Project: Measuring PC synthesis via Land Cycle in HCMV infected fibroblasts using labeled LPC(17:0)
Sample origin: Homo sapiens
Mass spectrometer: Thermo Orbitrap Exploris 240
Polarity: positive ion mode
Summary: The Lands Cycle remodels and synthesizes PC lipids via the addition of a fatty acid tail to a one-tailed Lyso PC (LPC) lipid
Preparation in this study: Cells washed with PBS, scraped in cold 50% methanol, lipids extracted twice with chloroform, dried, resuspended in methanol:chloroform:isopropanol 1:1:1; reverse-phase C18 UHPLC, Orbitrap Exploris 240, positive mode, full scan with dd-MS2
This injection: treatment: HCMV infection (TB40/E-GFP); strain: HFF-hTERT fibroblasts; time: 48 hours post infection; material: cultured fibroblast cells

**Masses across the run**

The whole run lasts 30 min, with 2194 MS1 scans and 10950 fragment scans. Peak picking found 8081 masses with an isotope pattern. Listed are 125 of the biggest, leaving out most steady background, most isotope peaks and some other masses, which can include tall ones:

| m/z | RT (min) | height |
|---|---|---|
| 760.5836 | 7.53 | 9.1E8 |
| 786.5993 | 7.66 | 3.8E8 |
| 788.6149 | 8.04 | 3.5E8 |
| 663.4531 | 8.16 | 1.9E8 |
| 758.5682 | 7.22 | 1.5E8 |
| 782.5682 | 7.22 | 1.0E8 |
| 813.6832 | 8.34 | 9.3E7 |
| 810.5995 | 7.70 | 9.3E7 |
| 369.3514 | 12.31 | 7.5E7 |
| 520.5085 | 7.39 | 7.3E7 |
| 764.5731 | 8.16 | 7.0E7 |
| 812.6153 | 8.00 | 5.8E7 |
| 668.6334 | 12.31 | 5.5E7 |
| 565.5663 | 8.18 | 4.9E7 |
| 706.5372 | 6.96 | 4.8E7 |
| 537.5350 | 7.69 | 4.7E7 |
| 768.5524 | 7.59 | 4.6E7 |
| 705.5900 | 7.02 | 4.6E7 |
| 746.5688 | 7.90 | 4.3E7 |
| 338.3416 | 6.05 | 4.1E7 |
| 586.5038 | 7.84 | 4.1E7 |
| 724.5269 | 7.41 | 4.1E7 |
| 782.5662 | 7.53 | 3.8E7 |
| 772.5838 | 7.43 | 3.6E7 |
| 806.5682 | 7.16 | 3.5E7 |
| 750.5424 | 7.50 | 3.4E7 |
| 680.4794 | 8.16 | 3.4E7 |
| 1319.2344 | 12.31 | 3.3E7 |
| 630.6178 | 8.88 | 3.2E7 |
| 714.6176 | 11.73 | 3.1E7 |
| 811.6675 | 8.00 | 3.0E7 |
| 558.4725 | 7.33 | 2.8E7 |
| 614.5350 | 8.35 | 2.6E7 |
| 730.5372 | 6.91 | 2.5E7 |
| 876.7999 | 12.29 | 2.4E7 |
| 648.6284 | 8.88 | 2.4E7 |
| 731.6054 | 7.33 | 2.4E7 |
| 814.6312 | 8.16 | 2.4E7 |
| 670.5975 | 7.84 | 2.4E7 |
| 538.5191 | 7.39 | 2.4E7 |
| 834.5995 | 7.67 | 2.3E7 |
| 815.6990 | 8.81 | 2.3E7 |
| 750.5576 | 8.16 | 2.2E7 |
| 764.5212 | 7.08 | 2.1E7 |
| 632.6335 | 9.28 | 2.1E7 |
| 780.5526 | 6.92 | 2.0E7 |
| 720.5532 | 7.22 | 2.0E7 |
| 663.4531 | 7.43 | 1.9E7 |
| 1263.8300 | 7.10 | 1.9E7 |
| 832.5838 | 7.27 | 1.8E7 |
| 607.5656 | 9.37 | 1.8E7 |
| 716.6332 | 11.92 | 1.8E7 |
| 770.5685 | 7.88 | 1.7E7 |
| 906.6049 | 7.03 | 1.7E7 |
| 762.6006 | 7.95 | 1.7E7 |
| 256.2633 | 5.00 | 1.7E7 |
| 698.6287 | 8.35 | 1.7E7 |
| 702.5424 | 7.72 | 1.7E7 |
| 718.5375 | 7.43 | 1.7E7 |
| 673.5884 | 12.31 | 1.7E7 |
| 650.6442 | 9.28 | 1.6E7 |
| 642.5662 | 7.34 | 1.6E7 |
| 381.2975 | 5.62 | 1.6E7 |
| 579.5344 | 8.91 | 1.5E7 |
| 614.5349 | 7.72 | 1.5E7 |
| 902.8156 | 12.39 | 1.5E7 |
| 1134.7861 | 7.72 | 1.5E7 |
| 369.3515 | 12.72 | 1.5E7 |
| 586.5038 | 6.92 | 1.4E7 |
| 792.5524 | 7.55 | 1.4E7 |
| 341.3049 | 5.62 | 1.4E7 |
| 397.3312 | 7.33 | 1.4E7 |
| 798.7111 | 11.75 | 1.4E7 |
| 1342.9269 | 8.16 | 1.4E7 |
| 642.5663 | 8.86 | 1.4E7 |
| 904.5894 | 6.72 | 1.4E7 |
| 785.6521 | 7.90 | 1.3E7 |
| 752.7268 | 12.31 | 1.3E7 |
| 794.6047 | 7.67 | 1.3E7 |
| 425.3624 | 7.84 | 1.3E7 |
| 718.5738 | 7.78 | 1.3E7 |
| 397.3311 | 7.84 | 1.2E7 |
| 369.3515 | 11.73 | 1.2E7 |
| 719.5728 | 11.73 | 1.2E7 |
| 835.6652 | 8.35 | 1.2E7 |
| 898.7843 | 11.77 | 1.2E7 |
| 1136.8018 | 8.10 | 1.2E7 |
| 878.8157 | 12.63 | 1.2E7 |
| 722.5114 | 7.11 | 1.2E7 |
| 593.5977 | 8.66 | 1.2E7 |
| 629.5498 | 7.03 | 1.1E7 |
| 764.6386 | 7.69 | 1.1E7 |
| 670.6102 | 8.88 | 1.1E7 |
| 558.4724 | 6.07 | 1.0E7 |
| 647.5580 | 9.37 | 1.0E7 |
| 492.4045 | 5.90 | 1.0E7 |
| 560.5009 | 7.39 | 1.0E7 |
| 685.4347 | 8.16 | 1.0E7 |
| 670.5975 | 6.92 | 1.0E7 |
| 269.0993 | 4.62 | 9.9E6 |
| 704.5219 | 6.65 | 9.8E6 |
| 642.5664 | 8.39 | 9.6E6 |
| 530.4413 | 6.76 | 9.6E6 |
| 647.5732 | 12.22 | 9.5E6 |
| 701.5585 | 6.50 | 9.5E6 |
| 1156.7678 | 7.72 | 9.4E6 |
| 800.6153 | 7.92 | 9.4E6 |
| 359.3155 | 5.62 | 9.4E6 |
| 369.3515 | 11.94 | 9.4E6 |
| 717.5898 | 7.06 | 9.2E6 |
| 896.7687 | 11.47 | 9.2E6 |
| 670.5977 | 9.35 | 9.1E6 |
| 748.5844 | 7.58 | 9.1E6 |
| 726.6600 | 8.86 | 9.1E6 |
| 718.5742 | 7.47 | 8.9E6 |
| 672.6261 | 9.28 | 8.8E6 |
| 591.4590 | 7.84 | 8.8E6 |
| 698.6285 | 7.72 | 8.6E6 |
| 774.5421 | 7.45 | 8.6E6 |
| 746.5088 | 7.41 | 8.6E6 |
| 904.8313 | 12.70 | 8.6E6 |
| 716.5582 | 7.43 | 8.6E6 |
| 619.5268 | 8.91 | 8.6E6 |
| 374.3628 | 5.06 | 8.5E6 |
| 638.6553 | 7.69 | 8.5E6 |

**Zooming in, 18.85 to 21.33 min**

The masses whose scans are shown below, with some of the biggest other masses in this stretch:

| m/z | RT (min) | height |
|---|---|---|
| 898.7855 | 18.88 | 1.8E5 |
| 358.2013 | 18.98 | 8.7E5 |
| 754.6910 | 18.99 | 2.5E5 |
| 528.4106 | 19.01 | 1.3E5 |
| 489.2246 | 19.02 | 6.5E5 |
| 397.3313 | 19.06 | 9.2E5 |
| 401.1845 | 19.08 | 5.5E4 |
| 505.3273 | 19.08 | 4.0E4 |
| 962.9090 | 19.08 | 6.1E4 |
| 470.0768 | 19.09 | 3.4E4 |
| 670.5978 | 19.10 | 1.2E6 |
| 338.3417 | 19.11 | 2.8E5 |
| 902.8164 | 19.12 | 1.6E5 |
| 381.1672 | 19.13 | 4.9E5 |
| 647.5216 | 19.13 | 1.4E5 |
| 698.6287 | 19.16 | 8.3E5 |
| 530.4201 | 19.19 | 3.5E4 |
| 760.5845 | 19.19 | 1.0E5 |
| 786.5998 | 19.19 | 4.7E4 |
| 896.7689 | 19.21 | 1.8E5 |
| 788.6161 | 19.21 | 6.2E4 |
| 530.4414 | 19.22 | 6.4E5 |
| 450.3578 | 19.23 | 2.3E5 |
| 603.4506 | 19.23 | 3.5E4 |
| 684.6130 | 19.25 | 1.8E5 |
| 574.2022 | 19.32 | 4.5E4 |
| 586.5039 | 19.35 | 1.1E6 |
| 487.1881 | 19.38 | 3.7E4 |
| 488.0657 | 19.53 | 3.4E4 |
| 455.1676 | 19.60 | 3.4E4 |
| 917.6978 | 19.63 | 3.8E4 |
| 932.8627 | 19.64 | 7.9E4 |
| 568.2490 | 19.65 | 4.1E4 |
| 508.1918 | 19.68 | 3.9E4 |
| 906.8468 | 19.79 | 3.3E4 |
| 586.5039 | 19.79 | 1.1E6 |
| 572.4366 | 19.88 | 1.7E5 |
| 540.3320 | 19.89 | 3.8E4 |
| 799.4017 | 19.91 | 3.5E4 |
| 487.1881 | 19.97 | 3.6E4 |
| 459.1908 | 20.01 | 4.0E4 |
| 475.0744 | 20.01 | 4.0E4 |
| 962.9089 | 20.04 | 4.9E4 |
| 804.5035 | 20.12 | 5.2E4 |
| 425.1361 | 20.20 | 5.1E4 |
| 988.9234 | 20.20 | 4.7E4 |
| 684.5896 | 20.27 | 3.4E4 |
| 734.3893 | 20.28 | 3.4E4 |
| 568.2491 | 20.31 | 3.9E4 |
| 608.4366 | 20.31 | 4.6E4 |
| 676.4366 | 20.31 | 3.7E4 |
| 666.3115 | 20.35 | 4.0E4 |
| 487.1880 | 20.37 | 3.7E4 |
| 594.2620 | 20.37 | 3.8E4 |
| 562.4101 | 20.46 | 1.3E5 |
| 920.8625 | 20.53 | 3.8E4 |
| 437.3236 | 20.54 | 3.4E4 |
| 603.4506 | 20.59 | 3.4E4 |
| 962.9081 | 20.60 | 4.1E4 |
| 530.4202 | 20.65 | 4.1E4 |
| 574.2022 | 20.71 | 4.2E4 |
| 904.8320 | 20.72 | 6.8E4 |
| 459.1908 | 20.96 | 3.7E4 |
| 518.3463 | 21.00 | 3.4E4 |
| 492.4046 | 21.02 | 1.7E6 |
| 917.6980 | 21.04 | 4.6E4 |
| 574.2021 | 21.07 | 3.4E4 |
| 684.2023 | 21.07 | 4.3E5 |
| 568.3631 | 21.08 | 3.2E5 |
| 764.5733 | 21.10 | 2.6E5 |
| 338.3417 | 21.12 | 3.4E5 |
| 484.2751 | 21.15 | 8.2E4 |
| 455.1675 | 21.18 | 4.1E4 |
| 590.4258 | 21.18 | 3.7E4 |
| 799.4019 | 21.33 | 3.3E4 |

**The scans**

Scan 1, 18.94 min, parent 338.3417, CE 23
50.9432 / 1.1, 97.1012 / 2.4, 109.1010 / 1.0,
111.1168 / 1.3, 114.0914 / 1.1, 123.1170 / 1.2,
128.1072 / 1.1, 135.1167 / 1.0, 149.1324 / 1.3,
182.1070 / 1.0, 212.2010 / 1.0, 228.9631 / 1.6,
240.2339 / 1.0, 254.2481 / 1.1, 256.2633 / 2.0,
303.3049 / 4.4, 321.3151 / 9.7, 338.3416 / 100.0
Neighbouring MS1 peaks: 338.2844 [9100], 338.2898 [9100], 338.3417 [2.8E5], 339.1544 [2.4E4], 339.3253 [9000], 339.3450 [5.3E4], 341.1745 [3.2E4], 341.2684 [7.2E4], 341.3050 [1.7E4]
Ion C22H44NO+, likely [M+H]+ of C22H43NO; structure open. (p = 0.92).
Peak formulas, by exact mass: 338.3416: C22H44NO+ precursor; 321.3151: C22H41O+ (loss of NH3); 303.3049: C22H39+ (loss of H2O + NH3); 256.2633: C16H34NO+ (loss of C6H10); 254.2481: C16H32NO+ (loss of C6H12); 212.2010: C13H26NO+; 149.1324: C11H17+; 135.1167: C10H15+; 128.1072: C7H14NO+; 123.1170: C9H15+; 114.0914: C6H12NO+; 111.1168: C8H15+; 109.1010: C8H13+; 97.1012: C7H13+

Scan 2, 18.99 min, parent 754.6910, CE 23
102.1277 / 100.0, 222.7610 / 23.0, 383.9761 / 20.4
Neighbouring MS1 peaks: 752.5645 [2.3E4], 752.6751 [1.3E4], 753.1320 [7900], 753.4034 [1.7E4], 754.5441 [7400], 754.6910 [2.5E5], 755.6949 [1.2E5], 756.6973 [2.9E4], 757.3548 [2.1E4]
The ion is C46H92NO6+. (p = 0.92)

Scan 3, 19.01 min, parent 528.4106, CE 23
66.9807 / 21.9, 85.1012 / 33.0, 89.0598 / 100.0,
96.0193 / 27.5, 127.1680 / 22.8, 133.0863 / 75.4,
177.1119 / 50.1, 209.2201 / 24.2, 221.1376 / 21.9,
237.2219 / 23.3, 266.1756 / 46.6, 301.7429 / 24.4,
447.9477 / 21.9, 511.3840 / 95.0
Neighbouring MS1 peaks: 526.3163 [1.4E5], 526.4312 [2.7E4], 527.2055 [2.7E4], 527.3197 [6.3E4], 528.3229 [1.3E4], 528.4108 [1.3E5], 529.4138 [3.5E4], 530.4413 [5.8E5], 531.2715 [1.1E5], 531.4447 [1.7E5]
The ion is C26H58NO9+. (p = 0.98). Class: Organooxygen compounds.
Peak formulas, by exact mass: 511.3840: C26H55O9+ (loss of NH3); 266.1756: C15H24NO3+; 237.2219: C16H29O+; 221.1376: C10H21O5+; 177.1119: C8H17O4+; 133.0863: C6H13O3+; 89.0598: C4H9O2+; 85.1012: C6H13+

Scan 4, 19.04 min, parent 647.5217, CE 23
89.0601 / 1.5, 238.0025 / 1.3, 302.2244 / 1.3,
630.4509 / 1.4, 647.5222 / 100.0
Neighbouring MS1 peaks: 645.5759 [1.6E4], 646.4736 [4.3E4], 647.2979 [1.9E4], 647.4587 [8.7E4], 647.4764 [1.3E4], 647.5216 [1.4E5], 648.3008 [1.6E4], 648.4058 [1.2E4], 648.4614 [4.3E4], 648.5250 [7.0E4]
Tentative composition C38H72NaO6+.
Peak formulas, by exact mass: 647.5222: C38H72NaO6+ precursor; 302.2244: C20H30O2+•

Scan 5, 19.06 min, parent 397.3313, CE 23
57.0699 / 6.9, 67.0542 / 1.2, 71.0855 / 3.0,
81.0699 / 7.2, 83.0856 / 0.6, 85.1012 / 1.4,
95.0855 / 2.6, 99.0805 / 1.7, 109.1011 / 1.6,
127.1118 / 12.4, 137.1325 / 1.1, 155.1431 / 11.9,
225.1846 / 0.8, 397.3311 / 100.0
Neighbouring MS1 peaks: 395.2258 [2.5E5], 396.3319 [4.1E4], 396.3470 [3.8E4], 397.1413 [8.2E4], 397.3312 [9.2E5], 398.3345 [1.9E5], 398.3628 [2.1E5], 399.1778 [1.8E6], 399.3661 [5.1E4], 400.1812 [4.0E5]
The ion is C24H45O4+. (p = 0.99). Class: Fatty Acyls. Possibly formed in the source.
Peak formulas, by exact mass: 397.3311: C24H45O4+ precursor; 225.1846: C14H25O2+; 155.1431: C10H19O+; 137.1325: C10H17+; 127.1118: C8H15O+; 109.1011: C8H13+; 99.0805: C6H11O+; 95.0855: C7H11+; 85.1012: C6H13+; 83.0856: C6H11+; 81.0699: C6H9+; 71.0855: C5H11+; 67.0542: C5H7+; 57.0699: C4H9+

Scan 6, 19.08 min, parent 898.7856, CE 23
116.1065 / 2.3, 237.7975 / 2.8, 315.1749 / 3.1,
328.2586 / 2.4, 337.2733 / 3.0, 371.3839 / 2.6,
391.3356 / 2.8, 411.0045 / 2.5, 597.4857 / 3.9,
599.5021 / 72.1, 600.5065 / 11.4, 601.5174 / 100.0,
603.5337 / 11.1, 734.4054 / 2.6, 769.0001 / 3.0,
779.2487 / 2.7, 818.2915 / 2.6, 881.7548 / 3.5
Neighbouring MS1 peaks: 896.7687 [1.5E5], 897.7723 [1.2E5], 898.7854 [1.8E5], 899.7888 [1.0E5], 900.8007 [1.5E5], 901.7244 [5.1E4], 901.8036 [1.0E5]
Lipid: TG 54:5 (C57H100O6, [M+NH4]+).
Peak formulas, by exact mass: 603.5337: C39H71O4+; 601.5174: C39H69O4+; 599.5021: C39H67O4+

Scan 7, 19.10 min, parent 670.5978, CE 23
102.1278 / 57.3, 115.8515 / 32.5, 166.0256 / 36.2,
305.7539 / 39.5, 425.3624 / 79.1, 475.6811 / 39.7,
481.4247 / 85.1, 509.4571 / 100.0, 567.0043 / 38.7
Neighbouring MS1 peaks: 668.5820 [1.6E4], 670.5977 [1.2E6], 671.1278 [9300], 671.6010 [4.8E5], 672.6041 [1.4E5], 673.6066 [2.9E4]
The ion is C40H80NO6+. (p = 0.93).
Peak formulas, by exact mass: 509.4571: C32H61O4+; 481.4247: C30H57O4+; 425.3624: C26H49O4+

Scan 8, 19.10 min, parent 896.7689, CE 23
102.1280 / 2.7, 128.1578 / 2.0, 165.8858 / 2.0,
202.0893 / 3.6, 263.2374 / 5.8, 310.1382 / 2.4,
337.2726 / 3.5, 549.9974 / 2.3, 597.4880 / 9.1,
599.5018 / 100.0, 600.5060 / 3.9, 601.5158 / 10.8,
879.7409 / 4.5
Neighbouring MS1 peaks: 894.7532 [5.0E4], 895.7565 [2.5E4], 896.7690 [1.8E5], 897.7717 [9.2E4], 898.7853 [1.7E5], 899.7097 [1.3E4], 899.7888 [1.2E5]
[M+NH4]+ of TG 54:6, C57H98O6 (rule-based lipid annotation). Sum composition; the individual chains are not resolved.
Peak formulas, by exact mass: 879.7409: C57H99O6+ (loss of NH3); 599.5018: C39H67O4+; 597.4880: C39H65O4+; 263.2374: C18H31O+

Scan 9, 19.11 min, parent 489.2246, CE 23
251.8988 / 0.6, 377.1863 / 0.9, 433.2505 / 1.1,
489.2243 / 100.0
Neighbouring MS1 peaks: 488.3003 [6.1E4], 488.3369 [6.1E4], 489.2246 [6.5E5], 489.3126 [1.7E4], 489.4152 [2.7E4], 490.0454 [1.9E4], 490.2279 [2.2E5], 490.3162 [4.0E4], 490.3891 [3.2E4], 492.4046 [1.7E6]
Tentative composition C28H34NaO6+.

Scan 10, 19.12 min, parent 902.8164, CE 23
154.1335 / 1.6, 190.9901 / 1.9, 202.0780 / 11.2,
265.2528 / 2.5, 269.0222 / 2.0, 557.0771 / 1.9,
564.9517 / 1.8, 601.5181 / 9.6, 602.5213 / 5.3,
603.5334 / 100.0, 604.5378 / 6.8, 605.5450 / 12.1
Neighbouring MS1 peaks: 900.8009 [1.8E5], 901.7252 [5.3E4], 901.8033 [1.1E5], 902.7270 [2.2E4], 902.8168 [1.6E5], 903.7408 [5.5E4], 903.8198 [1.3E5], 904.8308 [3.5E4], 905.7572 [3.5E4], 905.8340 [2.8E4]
Level 3: TG 54:3 | C57H104O6 | [M+NH4]+.
Peak formulas, by exact mass: 603.5334: C39H71O4+; 601.5181: C39H69O4+; 202.0780: C16H10+•

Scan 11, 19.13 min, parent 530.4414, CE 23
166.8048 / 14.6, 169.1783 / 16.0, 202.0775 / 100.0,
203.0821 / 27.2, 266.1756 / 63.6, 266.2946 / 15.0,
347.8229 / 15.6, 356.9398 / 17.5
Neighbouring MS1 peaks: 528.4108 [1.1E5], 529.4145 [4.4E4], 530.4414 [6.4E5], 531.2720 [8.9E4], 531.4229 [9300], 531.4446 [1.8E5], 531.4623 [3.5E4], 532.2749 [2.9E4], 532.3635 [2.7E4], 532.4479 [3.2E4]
Tentative composition C30H60NO6+. A better scan would help confirm this.

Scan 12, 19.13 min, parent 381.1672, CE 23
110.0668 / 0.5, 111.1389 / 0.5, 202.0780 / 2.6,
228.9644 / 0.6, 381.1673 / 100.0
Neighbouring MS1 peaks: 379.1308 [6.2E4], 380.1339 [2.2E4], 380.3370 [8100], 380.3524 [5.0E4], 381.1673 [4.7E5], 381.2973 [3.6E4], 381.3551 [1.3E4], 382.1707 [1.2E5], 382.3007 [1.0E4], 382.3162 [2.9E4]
Tentative composition C21H26NaO5+. This ion alone may not settle the call. (p = 0.81).
Peak formulas, by exact mass: 381.1673: C21H26NaO5+ precursor; 202.0780: C16H10+•

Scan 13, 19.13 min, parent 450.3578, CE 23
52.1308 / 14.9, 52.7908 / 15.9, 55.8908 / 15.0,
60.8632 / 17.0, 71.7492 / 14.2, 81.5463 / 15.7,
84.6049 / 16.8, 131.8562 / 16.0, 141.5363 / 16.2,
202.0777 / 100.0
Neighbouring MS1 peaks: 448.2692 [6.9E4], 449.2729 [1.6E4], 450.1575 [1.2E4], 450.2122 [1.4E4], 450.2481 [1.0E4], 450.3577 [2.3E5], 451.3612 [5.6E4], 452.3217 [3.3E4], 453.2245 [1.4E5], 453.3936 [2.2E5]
Tentative composition C27H48NO4+. Much of the strong signal is not assigned to this ion.

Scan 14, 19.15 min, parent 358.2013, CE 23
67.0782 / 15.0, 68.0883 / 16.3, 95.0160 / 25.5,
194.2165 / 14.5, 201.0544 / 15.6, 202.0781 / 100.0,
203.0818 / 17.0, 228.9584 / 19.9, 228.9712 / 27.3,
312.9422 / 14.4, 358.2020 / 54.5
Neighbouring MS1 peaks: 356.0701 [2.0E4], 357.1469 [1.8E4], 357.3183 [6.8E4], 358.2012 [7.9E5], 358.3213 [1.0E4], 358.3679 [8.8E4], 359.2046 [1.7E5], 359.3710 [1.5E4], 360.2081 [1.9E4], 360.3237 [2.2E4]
The ion is C21H28NO4+. A better scan would help confirm this.

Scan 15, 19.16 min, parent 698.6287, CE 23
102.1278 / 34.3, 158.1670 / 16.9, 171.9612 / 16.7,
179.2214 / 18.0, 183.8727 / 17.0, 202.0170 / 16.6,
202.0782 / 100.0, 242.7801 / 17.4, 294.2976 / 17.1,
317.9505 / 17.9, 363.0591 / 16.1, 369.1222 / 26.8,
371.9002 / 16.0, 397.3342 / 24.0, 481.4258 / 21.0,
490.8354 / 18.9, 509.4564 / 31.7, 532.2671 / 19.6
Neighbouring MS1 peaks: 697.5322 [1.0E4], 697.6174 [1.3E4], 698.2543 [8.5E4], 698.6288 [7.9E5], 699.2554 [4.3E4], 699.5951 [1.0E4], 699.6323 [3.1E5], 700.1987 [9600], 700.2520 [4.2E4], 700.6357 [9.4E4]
Tentative composition C42H84NO6+.

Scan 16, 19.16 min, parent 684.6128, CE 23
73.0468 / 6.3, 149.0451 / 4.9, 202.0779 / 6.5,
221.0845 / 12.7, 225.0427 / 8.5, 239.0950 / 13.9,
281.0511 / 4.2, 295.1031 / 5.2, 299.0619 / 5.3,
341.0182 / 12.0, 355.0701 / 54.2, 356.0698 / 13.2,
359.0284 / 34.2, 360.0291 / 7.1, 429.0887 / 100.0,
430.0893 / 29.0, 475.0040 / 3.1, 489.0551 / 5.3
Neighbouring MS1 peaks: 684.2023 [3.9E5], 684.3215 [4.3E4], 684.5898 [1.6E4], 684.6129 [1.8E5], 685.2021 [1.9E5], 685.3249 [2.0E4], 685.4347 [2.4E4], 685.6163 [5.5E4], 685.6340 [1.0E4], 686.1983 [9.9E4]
Reads as siloxane background ion. (p = 0.95) The spectrum may be mixed.

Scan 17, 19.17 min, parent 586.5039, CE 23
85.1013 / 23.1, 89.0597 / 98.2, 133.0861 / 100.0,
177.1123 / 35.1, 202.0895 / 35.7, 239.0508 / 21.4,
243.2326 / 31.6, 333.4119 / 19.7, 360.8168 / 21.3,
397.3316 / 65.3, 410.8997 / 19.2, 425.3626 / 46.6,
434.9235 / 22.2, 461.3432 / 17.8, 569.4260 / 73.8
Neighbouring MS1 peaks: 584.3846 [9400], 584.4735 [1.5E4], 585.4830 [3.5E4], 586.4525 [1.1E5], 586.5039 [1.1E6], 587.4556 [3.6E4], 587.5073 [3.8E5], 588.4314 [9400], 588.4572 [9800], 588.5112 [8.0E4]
Tentative composition C34H68NO6+.
Peak formulas, by exact mass: 425.3626: C26H49O4+; 397.3316: C24H45O4+; 243.2326: C15H31O2+; 85.1013: C6H13+

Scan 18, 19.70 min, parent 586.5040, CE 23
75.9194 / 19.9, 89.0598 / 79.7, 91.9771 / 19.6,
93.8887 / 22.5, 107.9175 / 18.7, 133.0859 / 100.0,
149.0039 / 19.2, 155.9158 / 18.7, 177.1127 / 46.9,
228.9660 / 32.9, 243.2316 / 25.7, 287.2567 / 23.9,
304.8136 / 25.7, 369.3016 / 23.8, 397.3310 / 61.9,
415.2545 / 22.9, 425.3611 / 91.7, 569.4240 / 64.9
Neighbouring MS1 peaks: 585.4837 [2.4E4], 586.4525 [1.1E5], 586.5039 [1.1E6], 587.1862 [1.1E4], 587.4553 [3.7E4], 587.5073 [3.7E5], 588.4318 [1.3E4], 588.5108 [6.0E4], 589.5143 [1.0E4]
Tentative composition C34H68NO6+.
Peak formulas, by exact mass: 425.3611: C26H49O4+; 397.3310: C24H45O4+; 243.2316: C15H31O2+

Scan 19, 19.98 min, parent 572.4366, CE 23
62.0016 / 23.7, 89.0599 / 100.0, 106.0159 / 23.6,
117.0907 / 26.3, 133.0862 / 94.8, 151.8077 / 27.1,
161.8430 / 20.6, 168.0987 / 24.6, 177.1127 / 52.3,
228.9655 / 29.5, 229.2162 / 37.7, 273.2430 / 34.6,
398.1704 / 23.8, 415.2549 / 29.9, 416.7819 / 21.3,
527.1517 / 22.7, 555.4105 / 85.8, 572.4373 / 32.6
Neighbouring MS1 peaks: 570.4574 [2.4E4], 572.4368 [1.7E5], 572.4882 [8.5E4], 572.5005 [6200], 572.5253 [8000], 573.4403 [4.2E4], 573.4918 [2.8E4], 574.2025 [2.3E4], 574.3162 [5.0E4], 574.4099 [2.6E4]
The ion is C28H62NO10+. (p = 0.99).
Peak formulas, by exact mass: 572.4373: C28H62NO10+ precursor; 555.4105: C28H59O10+ (loss of NH3); 415.2549: C18H39O10+; 273.2430: C16H33O3+; 229.2162: C14H29O2+; 177.1127: C8H17O4+; 133.0862: C6H13O3+; 117.0907: C6H13O2+; 89.0599: C4H9O2+

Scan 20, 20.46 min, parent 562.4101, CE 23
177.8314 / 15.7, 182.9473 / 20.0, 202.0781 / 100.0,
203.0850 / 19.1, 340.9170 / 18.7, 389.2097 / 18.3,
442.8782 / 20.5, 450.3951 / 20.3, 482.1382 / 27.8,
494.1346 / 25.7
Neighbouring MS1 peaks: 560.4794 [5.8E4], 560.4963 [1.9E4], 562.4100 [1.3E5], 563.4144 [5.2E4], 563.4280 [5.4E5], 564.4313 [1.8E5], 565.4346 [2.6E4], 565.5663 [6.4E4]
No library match. Tentative formulas, best first: C33H56NO6+, score 0.24.

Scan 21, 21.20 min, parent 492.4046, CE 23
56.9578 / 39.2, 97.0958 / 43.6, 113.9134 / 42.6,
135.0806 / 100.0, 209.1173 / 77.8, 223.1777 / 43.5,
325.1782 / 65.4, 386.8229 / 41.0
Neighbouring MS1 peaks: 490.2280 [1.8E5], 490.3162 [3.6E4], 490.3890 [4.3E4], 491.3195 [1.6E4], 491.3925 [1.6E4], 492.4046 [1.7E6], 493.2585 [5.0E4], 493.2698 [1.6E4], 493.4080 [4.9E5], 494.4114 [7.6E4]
Tentative composition C30H54NO4+. Much of the strong signal is not assigned to this ion.

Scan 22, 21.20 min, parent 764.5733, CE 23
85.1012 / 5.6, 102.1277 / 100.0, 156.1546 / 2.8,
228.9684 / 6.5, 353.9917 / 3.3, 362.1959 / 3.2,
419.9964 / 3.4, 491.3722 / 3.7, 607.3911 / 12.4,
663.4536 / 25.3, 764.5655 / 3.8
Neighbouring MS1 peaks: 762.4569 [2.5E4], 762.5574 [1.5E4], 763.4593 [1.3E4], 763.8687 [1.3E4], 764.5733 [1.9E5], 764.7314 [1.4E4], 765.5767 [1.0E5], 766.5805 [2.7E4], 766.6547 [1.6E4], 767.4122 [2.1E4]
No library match. No formula scored well.

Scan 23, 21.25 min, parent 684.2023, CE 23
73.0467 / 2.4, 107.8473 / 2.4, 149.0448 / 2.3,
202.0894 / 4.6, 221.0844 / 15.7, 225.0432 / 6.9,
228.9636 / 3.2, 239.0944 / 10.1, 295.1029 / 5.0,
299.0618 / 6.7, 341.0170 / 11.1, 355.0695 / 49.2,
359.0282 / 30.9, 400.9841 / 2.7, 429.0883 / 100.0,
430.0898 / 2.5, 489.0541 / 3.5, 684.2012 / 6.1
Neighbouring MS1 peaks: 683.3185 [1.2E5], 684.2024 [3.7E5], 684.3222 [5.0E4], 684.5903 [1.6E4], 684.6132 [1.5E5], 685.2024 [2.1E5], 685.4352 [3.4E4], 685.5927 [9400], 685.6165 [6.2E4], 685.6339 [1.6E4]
Reads as siloxane background ion. (p = 0.95)

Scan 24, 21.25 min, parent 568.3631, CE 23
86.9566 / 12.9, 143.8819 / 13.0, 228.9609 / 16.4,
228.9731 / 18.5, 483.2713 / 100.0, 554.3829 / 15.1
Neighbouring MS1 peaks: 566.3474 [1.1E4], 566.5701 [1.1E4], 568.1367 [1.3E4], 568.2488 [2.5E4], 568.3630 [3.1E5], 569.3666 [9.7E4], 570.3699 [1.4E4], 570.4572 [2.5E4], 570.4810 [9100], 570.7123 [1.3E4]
Tentative composition C34H50NO6+. A better scan would help confirm this.

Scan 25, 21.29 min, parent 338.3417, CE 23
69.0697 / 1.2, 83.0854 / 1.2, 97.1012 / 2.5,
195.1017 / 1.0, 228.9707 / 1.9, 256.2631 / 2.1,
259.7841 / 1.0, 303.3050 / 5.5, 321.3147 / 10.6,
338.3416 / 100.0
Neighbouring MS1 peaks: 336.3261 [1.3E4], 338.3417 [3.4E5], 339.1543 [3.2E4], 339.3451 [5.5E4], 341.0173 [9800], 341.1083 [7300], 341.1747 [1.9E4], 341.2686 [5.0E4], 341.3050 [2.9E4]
A weak lead: FA 22:1 amide, C22H43NO, [M+H]+. (p = 0.69).
Peak formulas, by exact mass: 338.3416: C22H44NO+ precursor; 321.3147: C22H41O+ (loss of NH3); 303.3050: C22H39+ (loss of H2O + NH3); 256.2631: C16H34NO+ (loss of C6H10); 97.1012: C7H13+; 83.0854: C6H11+; 69.0697: C5H9+

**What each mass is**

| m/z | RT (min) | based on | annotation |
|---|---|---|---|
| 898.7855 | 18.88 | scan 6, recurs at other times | TG 54:5, C57H100O6 [M+NH4]+ (perhaps background, or a peak's tail) |
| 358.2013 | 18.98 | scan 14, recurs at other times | probably C21H28NO4+ (perhaps background, or a peak's tail) |
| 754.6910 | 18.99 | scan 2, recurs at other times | C46H92NO6+ (perhaps background, or a peak's tail) |
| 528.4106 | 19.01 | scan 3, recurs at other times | C26H58NO9+ (perhaps background, or a peak's tail) |
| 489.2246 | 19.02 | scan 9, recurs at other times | tentatively C28H34NaO6+ (perhaps background, or a peak's tail) |
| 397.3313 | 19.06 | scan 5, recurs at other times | C24H45O4+ (perhaps background, or a peak's tail) |
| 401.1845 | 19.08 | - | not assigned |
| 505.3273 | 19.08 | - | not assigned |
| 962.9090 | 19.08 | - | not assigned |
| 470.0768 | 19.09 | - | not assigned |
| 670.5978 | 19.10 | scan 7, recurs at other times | C40H80NO6+ (perhaps background, or a peak's tail) |
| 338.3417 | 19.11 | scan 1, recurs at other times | probably C22H43NO [M+H]+ (perhaps background, or a peak's tail) |
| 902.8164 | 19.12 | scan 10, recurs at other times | TG 54:3, C57H104O6 [M+NH4]+ (perhaps background, or a peak's tail) |
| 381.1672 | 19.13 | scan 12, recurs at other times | tentatively C21H26NaO5+ (perhaps background, or a peak's tail) |
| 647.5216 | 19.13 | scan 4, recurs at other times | tentatively C38H72NaO6+ (perhaps background, or a peak's tail) |
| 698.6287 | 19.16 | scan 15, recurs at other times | tentatively C42H84NO6+ (perhaps background, or a peak's tail) |
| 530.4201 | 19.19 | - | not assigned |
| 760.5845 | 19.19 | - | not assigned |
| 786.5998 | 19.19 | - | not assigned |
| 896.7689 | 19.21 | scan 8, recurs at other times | TG 54:6, C57H98O6 [M+NH4]+ (perhaps background, or a peak's tail) |
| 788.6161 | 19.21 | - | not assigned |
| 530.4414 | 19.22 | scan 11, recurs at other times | tentatively C30H60NO6+ (perhaps background, or a peak's tail) |
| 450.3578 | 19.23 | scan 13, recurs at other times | tentatively C27H48NO4+ (the spectrum may be mixed) (perhaps background, or a peak's tail) |
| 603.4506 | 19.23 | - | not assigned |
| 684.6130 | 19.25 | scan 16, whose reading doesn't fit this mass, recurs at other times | not assigned (perhaps background, or a peak's tail) |
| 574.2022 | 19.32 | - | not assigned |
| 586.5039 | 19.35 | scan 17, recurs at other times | tentatively C34H68NO6+ (perhaps background, or a peak's tail) |
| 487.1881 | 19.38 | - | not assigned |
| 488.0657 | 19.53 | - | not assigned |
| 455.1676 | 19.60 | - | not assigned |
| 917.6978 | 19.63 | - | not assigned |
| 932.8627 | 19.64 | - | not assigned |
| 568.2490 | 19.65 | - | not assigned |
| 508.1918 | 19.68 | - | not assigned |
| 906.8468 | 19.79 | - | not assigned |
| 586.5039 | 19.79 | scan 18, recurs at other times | tentatively C34H68NO6+ (perhaps background, or a peak's tail) |
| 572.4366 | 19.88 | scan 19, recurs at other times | C28H62NO10+ (perhaps background, or a peak's tail) |
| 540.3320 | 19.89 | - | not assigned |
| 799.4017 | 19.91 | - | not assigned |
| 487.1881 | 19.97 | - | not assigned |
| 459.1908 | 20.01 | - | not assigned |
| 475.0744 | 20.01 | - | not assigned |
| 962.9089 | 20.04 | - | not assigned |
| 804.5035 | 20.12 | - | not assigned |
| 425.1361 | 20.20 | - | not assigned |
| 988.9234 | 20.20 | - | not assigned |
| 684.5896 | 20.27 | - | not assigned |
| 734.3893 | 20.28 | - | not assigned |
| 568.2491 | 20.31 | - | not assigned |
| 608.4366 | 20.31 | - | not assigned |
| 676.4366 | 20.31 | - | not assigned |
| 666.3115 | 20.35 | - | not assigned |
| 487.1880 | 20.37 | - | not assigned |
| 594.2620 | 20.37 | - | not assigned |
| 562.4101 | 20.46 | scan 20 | not assigned |
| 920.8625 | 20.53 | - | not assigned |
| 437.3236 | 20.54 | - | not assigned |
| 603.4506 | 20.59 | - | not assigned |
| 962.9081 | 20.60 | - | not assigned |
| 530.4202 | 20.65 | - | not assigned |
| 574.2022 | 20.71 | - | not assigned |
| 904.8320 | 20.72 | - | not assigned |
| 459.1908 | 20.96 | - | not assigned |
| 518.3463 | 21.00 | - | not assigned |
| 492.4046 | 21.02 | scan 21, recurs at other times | tentatively C30H54NO4+ (the spectrum may be mixed) (perhaps background, or a peak's tail) |
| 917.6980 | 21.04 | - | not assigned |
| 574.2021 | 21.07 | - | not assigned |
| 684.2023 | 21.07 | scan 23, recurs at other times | probably a siloxane background ion (perhaps background, or a peak's tail) |
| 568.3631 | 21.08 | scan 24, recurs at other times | tentatively C34H50NO6+ (perhaps background, or a peak's tail) |
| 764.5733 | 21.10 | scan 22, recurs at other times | not assigned (perhaps background, or a peak's tail) |
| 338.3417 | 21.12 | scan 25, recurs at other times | tentatively FA 22:1 amide, C22H43NO [M+H]+, usually a lab contaminant (perhaps background, or a peak's tail) |
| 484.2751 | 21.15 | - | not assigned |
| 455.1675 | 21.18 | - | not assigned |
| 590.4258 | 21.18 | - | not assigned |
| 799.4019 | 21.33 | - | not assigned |